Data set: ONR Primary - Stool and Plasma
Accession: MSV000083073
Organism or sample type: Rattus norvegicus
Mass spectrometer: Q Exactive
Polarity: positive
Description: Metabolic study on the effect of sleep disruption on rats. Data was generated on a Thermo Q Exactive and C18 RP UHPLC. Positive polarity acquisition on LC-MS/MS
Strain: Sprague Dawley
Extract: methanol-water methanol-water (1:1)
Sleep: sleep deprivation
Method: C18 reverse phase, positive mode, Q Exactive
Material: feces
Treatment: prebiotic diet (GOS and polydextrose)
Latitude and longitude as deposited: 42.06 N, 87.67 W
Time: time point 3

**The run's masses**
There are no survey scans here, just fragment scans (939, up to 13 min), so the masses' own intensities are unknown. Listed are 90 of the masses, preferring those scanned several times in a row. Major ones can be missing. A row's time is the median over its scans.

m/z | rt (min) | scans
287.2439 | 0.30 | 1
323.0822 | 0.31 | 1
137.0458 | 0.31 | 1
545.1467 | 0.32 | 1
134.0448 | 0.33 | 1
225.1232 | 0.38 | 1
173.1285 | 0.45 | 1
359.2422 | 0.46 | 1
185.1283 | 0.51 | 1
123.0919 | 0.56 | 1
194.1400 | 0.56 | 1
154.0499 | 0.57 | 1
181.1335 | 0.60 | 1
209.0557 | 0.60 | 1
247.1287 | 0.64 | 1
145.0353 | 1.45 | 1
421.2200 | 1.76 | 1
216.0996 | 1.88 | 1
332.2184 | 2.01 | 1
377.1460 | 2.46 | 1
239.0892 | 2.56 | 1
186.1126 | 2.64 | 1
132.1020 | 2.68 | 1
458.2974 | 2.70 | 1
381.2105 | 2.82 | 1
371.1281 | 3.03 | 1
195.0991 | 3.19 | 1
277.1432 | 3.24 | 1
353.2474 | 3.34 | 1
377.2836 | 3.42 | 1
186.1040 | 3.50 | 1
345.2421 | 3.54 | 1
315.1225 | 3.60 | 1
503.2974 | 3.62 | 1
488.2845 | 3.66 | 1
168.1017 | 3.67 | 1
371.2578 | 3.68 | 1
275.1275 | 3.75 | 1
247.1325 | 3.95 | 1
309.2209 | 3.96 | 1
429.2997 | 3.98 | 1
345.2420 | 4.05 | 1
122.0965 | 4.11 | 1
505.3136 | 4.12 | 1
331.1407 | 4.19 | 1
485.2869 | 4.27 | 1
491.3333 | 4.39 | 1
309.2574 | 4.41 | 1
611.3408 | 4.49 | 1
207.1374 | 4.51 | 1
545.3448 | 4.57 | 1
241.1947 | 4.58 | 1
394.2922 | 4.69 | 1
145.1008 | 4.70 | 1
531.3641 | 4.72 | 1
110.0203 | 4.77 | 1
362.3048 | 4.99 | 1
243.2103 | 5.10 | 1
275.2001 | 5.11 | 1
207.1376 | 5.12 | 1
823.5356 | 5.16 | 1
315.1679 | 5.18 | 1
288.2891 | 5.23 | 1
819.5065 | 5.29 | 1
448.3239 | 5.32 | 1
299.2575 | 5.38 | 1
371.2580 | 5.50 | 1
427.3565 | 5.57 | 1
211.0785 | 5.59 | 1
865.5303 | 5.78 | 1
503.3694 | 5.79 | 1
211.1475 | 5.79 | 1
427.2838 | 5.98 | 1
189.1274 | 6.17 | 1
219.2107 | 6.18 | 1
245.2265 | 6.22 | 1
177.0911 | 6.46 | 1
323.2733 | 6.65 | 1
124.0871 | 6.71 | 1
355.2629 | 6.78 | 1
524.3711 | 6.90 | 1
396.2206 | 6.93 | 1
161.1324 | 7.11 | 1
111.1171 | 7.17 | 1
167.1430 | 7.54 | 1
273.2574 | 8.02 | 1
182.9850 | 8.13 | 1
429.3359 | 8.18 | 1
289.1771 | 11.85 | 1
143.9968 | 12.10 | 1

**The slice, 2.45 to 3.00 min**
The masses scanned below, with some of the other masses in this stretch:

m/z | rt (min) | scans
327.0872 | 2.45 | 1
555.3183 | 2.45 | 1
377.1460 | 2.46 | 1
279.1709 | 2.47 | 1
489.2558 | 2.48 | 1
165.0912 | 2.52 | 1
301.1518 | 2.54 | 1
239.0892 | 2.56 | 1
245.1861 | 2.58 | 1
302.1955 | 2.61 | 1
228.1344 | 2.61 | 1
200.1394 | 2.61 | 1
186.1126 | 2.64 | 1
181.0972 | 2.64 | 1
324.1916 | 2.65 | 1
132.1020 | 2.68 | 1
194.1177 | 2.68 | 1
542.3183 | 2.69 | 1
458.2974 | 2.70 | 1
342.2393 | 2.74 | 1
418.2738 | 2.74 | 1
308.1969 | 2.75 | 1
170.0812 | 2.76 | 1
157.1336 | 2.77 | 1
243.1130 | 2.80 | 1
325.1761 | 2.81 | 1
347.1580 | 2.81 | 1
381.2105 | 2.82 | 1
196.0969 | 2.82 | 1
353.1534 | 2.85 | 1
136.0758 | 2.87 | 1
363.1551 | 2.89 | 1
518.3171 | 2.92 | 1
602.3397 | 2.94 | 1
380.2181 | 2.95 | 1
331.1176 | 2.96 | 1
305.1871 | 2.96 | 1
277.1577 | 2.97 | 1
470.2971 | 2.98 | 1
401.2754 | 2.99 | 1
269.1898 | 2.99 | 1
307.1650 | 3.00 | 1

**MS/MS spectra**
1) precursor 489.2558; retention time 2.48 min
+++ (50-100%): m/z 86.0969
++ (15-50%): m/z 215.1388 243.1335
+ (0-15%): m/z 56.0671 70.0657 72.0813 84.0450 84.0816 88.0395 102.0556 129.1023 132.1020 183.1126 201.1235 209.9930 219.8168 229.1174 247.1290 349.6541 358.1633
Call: Ion C21H37N4O9+, likely [M+H]+ of C21H36N4O9; structure open.
Peak formulas, by exact mass: 70.0657 C4H8N+; 72.0813 C4H10N+; 84.0450 C4H6NO+; 84.0816 C5H10N+; 86.0969 C5H12N+; 88.0395 C3H6NO2+; 102.0556 C4H8NO2+; 129.1023 C6H13N2O+; 132.1020 C6H14NO2+; 183.1126 C9H15N2O2+; 201.1235 C9H17N2O3+; 215.1388 C10H19N2O3+; 243.1335 C11H19N2O4+; 247.1290 C10H19N2O5+

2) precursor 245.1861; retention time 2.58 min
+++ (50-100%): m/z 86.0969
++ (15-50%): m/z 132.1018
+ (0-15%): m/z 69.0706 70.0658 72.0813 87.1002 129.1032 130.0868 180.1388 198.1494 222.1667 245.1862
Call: Neutral formula C12H24N2O3 ([M+H]+); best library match H-Leu-Ile-OH, SMILES CCC(C)C(NC(=O)C(N)CC(C)C)C(=O)O. Could also be Leucylleucine (CC(C)CC(N)C(=O)NC(CC(C)C)C(=O)O). Class: Organic acids and derivatives > Carboxylic acids and derivatives.
Peak formulas, by exact mass: 69.0706 C5H9+; 70.0658 C4H8N+; 72.0813 C4H10N+; 86.0969 C5H12N+; 129.1032 C6H13N2O+; 132.1018 C6H14NO2+; 245.1862 C12H25N2O3+ (precursor)

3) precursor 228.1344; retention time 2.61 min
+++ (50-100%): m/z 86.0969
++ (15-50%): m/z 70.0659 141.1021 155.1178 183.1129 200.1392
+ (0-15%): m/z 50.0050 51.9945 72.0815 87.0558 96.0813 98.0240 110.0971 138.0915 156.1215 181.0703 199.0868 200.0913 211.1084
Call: Ion formula probably C10H18N3O3+. This ion alone may not settle the call.
Peak formulas, by exact mass: 70.0659 C4H8N+; 86.0969 C5H12N+; 87.0558 C3H7N2O+; 98.0240 C4H4NO2+; 138.0915 C8H12NO+ (loss of C2H6N2O2); 141.1021 C7H13N2O+ (loss of C3H5NO2); 155.1178 C8H15N2O+ (loss of C2H3NO2); 183.1129 C9H15N2O2+ (loss of CH3NO); 200.1392 C9H18N3O2+ (loss of CO)

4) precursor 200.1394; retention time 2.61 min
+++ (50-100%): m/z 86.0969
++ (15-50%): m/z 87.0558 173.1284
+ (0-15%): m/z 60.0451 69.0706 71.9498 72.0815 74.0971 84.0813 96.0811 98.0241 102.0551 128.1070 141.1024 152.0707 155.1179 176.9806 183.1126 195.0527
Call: Composition C9H18N3O2+; not identified further. Class: Carboxylic acids and derivatives.
Peak formulas, by exact mass: 60.0451 C2H6NO+; 69.0706 C5H9+; 72.0815 C4H10N+; 74.0971 C4H12N+; 86.0969 C5H12N+; 87.0558 C3H7N2O+; 96.0811 C6H10N+; 102.0551 C4H8NO2+ (loss of C5H10N2); 128.1070 C7H14NO+ (loss of C2H4N2O); 141.1024 C7H13N2O+ (loss of C2H5NO); 155.1179 C8H15N2O+ (loss of CH3NO); 173.1284 C8H17N2O2+ (loss of HCN)

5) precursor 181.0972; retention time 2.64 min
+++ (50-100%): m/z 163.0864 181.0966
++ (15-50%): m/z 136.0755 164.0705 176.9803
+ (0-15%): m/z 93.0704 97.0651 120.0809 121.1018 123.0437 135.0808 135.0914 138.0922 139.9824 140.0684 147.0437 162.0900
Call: Composition C9H13N2O2+; not identified further.
Peak formulas, by exact mass: 93.0704 C7H9+ (loss of C2H4N2O2); 97.0651 C6H9O+ (loss of C3H4N2O); 120.0809 C8H10N+ (loss of CH3NO2); 123.0437 C7H7O2+ (loss of C2H6N2); 135.0914 C8H11N2+ (loss of CH2O2); 136.0755 C8H10NO+ (loss of CH3NO); 138.0922 C8H12NO+ (loss of HNCO); 163.0864 C9H11N2O+ (loss of H2O); 164.0705 C9H10NO2+ (loss of NH3); 181.0966 C9H13N2O2+ (precursor)

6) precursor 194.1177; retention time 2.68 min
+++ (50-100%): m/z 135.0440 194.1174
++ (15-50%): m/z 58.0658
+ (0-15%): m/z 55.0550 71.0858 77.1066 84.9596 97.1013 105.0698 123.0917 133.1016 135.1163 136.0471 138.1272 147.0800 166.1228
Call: Composition C11H16NO2+; not identified further.
Ranked candidates: 3,4-Methylenedioxy-N-methylamphetamine (MDMA), CNC(C)Cc1ccc2c(c1)OCO2 as [M+H]+ 35%; 1,3-Benzodioxolylbutanamine, CCC(N)Cc1ccc2c(c1)OCO2 as [M+H]+ 11%; 5-but-3-enyl-1,3-benzodioxole, C=CCCc1ccc2c(c1)OCO2 as [M+NH4]+ 3%; none of these 51%
Peak formulas, by exact mass: 58.0658 C3H8N+; 71.0858 C5H11+; 97.1013 C7H13+ (loss of C4H3NO2); 105.0698 C8H9+ (loss of C3H7NO2); 133.1016 C10H13+ (loss of CH3NO2); 135.0440 C8H7O2+ (loss of C3H9N); 138.1272 C9H16N+ (loss of C2O2); 147.0800 C10H11O+ (loss of CH5NO); 166.1228 C10H16NO+ (loss of CO); 194.1174 C11H16NO2+ (precursor)

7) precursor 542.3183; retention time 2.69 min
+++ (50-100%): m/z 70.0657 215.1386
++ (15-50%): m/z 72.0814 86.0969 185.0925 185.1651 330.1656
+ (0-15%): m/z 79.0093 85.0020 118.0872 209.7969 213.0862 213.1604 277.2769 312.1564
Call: Ion C25H44N5O8+, likely [M+H]+ of C25H43N5O8; structure open. Class: Polypeptides.
Ranked candidates for C25H43N5O8 [M+H]+: CCC(C)C(NC(=O)C(N)C(C)C)C(=O)NC(CC(=O)O)C(=O)N1CCCC1C(=O)NC(C(=O)O)C(C)C (in silico) 6%; CC(C)CC(NC(=O)C(N)C(C)C)C(=O)NC(CC(=O)O)C(=O)N1CCCC1C(=O)NC(C(=O)O)C(C)C (in silico) 4%; none of these 90%
Peak formulas, by exact mass: 70.0657 C4H8N+; 72.0814 C4H10N+; 86.0969 C5H12N+; 185.0925 C8H13N2O3+; 185.1651 C10H21N2O+; 213.1604 C11H21N2O2+; 215.1386 C10H19N2O3+; 312.1564 C14H22N3O5+; 330.1656 C14H24N3O6+

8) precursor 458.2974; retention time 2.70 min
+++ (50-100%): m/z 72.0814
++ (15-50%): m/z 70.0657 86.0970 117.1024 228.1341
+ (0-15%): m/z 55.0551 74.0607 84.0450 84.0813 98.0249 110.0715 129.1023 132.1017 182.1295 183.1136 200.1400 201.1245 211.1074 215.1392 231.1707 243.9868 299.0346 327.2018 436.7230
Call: Ion C21H40N5O6+, likely [M+H]+ of C21H39N5O6; structure open.
Ranked candidates for C21H39N5O6 [M+H]+: CC(C)CC(NC(=O)C(NC(=O)C(CCC(N)=O)NC(=O)C(N)C(C)C)C(C)C)C(=O)O (in silico) 7%; CCC(C)C(NC(=O)C(NC(=O)C(CCC(N)=O)NC(=O)C(N)C(C)C)C(C)C)C(=O)O (in silico) 3%; none of these 90%
Peak formulas, by exact mass: 55.0551 C4H7+; 70.0657 C4H8N+; 72.0814 C4H10N+; 74.0607 C3H8NO+; 84.0450 C4H6NO+; 84.0813 C5H10N+; 86.0970 C5H12N+; 110.0715 C5H8N3+; 117.1024 C5H13N2O+; 129.1023 C6H13N2O+; 182.1295 C9H16N3O+; 183.1136 C9H15N2O2+; 200.1400 C9H18N3O2+; 201.1245 C9H17N2O3+; 211.1074 C10H15N2O3+; 215.1392 C10H19N2O3+; 228.1341 C10H18N3O3+; 231.1707 C11H23N2O3+

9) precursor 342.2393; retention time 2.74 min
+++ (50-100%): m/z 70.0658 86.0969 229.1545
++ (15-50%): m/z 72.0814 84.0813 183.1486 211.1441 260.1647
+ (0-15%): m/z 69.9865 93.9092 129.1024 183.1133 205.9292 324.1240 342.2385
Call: Formula C17H31N3O4, ion [M+H]+. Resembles diprotin A (C1CCC(C(=O)NC(C(=O)O)C(C)CC)N1C(=O)C(N)C(C)CC) but not peak for peak; possibly an isomer. Compound class: Organic acids and derivatives > Carboxylic acids and derivatives.
Peak formulas, by exact mass: 70.0658 C4H8N+; 72.0814 C4H10N+; 84.0813 C5H10N+; 86.0969 C5H12N+; 129.1024 C6H13N2O+; 183.1486 C10H19N2O+; 211.1441 C11H19N2O2+; 229.1545 C11H21N2O3+; 342.2385 C17H32N3O4+ (precursor)

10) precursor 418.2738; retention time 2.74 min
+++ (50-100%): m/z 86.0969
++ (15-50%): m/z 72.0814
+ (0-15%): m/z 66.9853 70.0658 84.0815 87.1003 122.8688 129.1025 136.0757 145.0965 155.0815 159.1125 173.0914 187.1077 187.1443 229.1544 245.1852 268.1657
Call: Ion C19H37N4O6+, likely [M+H]+ of C19H36N4O6; structure open. The selected precursor is its M+1 isotope peak.

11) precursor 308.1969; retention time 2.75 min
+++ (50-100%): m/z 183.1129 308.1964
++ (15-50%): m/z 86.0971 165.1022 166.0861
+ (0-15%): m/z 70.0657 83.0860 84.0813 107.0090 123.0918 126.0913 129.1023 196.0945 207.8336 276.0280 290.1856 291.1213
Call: Ion formula probably C16H26N3O3+.
Peak formulas, by exact mass: 70.0657 C4H8N+; 83.0860 C6H11+; 84.0813 C5H10N+; 86.0971 C5H12N+; 123.0918 C7H11N2+; 126.0913 C7H12NO+; 129.1023 C6H13N2O+; 165.1022 C9H13N2O+; 166.0861 C9H12NO2+; 183.1129 C9H15N2O2+; 290.1856 C16H24N3O2+ (loss of H2O); 308.1964 C16H26N3O3+ (precursor)

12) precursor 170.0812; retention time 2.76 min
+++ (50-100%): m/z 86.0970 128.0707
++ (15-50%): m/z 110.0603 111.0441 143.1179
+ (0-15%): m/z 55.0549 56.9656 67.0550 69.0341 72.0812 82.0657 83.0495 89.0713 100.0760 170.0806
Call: Composition C8H12NO3+; not identified further.
Peak formulas, by exact mass: 55.0549 C4H7+; 67.0550 C5H7+; 69.0341 C4H5O+; 72.0812 C4H10N+ (loss of C4H2O3); 82.0657 C5H8N+ (loss of C3H4O3); 83.0495 C5H7O+ (loss of C3H5NO2); 86.0970 C5H12N+ (loss of C3O3); 100.0760 C5H10NO+ (loss of C3H2O2); 110.0603 C6H8NO+ (loss of C2H4O2); 111.0441 C6H7O2+ (loss of C2H5NO); 128.0707 C6H10NO2+ (loss of C2H2O); 170.0806 C8H12NO3+ (precursor)

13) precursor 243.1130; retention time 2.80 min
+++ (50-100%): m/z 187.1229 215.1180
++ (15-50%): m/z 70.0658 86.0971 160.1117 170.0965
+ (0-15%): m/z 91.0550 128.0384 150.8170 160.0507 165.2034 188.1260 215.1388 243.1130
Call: Composition C14H15N2O2+; not identified further.
Ranked candidates: cyclo(6,7-en-Pro-Phe), O=C1NC(Cc2ccccc2)C(=O)N2CCC=C12 as [M+H]+ 14%; Penicillatide B, O=C1NC(O)(Cc2ccccc2)C(=O)N2CCCC12 as [M+H-H2O]+ 3%; none of these 83%
Peak formulas, by exact mass: 70.0658 C4H8N+; 91.0550 C7H7+; 160.1117 C11H14N+ (loss of C3HNO2); 170.0965 C12H12N+ (loss of C2H3NO2); 187.1229 C12H15N2+ (loss of C2O2); 215.1180 C13H15N2O+ (loss of CO); 243.1130 C14H15N2O2+ (precursor)

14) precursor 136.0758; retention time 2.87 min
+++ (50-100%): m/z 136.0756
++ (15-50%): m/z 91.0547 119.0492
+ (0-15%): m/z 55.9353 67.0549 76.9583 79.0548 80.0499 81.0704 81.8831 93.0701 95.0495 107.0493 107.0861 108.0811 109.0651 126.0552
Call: Composition C8H10NO+; not identified further.
Peak formulas, by exact mass: 67.0549 C5H7+ (loss of C3H3NO); 79.0548 C6H7+ (loss of C2H3NO); 80.0499 C5H6N+ (loss of C3H4O); 81.0704 C6H9+ (loss of C2HNO); 91.0547 C7H7+ (loss of CH3NO); 93.0701 C7H9+ (loss of HNCO); 95.0495 C6H7O+ (loss of C2H3N); 107.0493 C7H7O+ (loss of CH3N); 108.0811 C7H10N+ (loss of CO); 109.0651 C7H9O+ (loss of HCN); 119.0492 C8H7O+ (loss of NH3); 136.0756 C8H10NO+ (precursor)

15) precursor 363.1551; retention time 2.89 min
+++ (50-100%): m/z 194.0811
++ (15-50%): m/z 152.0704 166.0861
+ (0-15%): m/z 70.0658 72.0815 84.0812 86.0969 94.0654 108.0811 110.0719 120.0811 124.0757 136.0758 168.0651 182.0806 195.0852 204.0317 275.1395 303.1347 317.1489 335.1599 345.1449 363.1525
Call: Ion C18H23N2O6+, likely [M+H]+ of C18H22N2O6; structure open.
Peak formulas, by exact mass: 70.0658 C4H8N+; 86.0969 C5H12N+; 136.0758 C8H10NO+; 152.0704 C8H10NO2+; 166.0861 C9H12NO2+; 168.0651 C8H10NO3+; 194.0811 C10H12NO3+; 275.1395 C15H19N2O3+ (loss of C3H4O3); 303.1347 C16H19N2O4+ (loss of C2H4O2); 335.1599 C17H23N2O5+ (loss of CO); 345.1449 C18H21N2O5+ (loss of H2O); 363.1525 C18H23N2O6+ (precursor)

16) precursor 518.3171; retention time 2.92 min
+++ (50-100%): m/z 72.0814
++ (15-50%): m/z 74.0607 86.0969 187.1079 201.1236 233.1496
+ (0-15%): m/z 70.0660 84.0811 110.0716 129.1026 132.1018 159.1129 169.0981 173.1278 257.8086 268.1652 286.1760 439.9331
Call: Ion C23H44N5O8+, likely [M+H]+ of C23H43N5O8; structure open. Class: Carboxylic acids and derivatives.
Peak formulas, by exact mass: 70.0660 C4H8N+; 72.0814 C4H10N+; 74.0607 C3H8NO+; 84.0811 C5H10N+; 86.0969 C5H12N+; 110.0716 C5H8N3+; 129.1026 C6H13N2O+; 132.1018 C6H14NO2+; 159.1129 C7H15N2O2+; 169.0981 C8H13N2O2+; 173.1278 C8H17N2O2+; 187.1079 C8H15N2O3+; 201.1236 C9H17N2O3+; 233.1496 C10H21N2O4+; 268.1652 C13H22N3O3+; 286.1760 C13H24N3O4+

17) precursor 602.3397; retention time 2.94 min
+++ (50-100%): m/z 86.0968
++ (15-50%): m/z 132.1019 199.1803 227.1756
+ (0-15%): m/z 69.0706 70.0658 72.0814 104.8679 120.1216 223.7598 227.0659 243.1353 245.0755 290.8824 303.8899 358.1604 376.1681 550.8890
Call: Ion C27H48N5O10+, likely [M+H]+ of C27H47N5O10; structure open.
Peak formulas, by exact mass: 69.0706 C5H9+; 70.0658 C4H8N+; 72.0814 C4H10N+; 86.0968 C5H12N+; 132.1019 C6H14NO2+; 199.1803 C11H23N2O+; 227.0659 C9H11N2O5+; 227.1756 C12H23N2O2+; 358.1604 C15H24N3O7+; 376.1681 C10H26N5O10+

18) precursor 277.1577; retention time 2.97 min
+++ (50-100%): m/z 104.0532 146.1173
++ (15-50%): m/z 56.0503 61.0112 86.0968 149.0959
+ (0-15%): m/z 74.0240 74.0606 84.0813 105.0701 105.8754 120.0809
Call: Ion C12H25N2O3S+, likely [M+H]+ of C12H24N2O3S; structure open. Class: Carboxylic acids and derivatives.
Ranked candidates for C12H24N2O3S [M+H]+: COC(=O)C(CC(C)C)NC(=O)C(N)CCSC (in silico) 18%; none of these 82%
Peak formulas, by exact mass: 56.0503 C3H6N+; 61.0112 C2H5S+; 74.0240 C2H4NO2+; 74.0606 C3H8NO+; 84.0813 C5H10N+; 86.0968 C5H12N+; 104.0532 C4H10NS+; 105.0701 C8H9+; 120.0809 C8H10N+; 146.1173 C7H16NO2+; 149.0959 C10H13O+

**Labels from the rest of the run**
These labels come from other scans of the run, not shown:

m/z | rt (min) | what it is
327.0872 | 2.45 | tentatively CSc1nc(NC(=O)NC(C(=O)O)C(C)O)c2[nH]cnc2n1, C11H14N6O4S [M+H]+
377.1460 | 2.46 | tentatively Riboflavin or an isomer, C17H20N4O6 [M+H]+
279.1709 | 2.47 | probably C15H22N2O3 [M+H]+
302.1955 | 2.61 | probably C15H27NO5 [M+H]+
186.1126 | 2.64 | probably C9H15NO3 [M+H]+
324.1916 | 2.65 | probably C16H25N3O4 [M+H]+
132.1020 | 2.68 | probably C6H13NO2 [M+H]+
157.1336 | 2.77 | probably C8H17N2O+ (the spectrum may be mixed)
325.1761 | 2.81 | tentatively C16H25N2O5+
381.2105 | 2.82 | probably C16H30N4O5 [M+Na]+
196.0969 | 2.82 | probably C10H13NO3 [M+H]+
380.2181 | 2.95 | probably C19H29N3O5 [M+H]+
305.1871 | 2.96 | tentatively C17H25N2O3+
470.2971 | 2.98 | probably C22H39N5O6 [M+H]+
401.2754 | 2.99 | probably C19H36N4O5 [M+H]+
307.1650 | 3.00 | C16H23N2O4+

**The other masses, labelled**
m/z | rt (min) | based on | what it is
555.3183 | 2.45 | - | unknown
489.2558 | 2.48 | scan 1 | probably C21H36N4O9 [M+H]+
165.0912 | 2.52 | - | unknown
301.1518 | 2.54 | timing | probably [M+Na]+ of the molecule that gives 279.1709 (C15H22N2O3)
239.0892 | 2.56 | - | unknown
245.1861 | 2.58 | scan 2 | putatively H-Leu-Ile-OH or an isomer, C12H24N2O3 [M+H]+
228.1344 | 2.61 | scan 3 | tentatively C10H18N3O3+
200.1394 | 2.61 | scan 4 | C9H18N3O2+
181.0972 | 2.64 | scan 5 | C9H13N2O2+
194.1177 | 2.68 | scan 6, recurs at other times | C11H16NO2+ (perhaps background, or a peak's tail)
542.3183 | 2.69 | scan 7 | probably C25H43N5O8 [M+H]+
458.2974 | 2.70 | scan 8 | probably C21H39N5O6 [M+H]+
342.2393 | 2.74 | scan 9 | tentatively diprotin A or an isomer, C17H31N3O4 [M+H]+
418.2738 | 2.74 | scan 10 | perhaps an isotope peak of C19H37N4O6+
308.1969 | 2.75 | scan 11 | tentatively C16H26N3O3+
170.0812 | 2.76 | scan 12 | C8H12NO3+
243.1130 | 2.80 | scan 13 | C14H15N2O2+
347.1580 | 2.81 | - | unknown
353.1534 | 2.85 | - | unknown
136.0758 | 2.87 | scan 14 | C8H10NO+
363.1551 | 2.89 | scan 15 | probably C18H22N2O6 [M+H]+
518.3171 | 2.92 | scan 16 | probably C23H43N5O8 [M+H]+
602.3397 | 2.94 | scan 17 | probably C27H47N5O10 [M+H]+
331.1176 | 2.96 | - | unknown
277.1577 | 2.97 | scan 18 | probably C12H24N2O3S [M+H]+
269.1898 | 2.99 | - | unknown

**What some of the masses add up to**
- At 2.47 min, 2 masses probably come from one molecule, C15H22N2O3: 279.1709 [M+H]+ and 301.1518 [M+Na]+.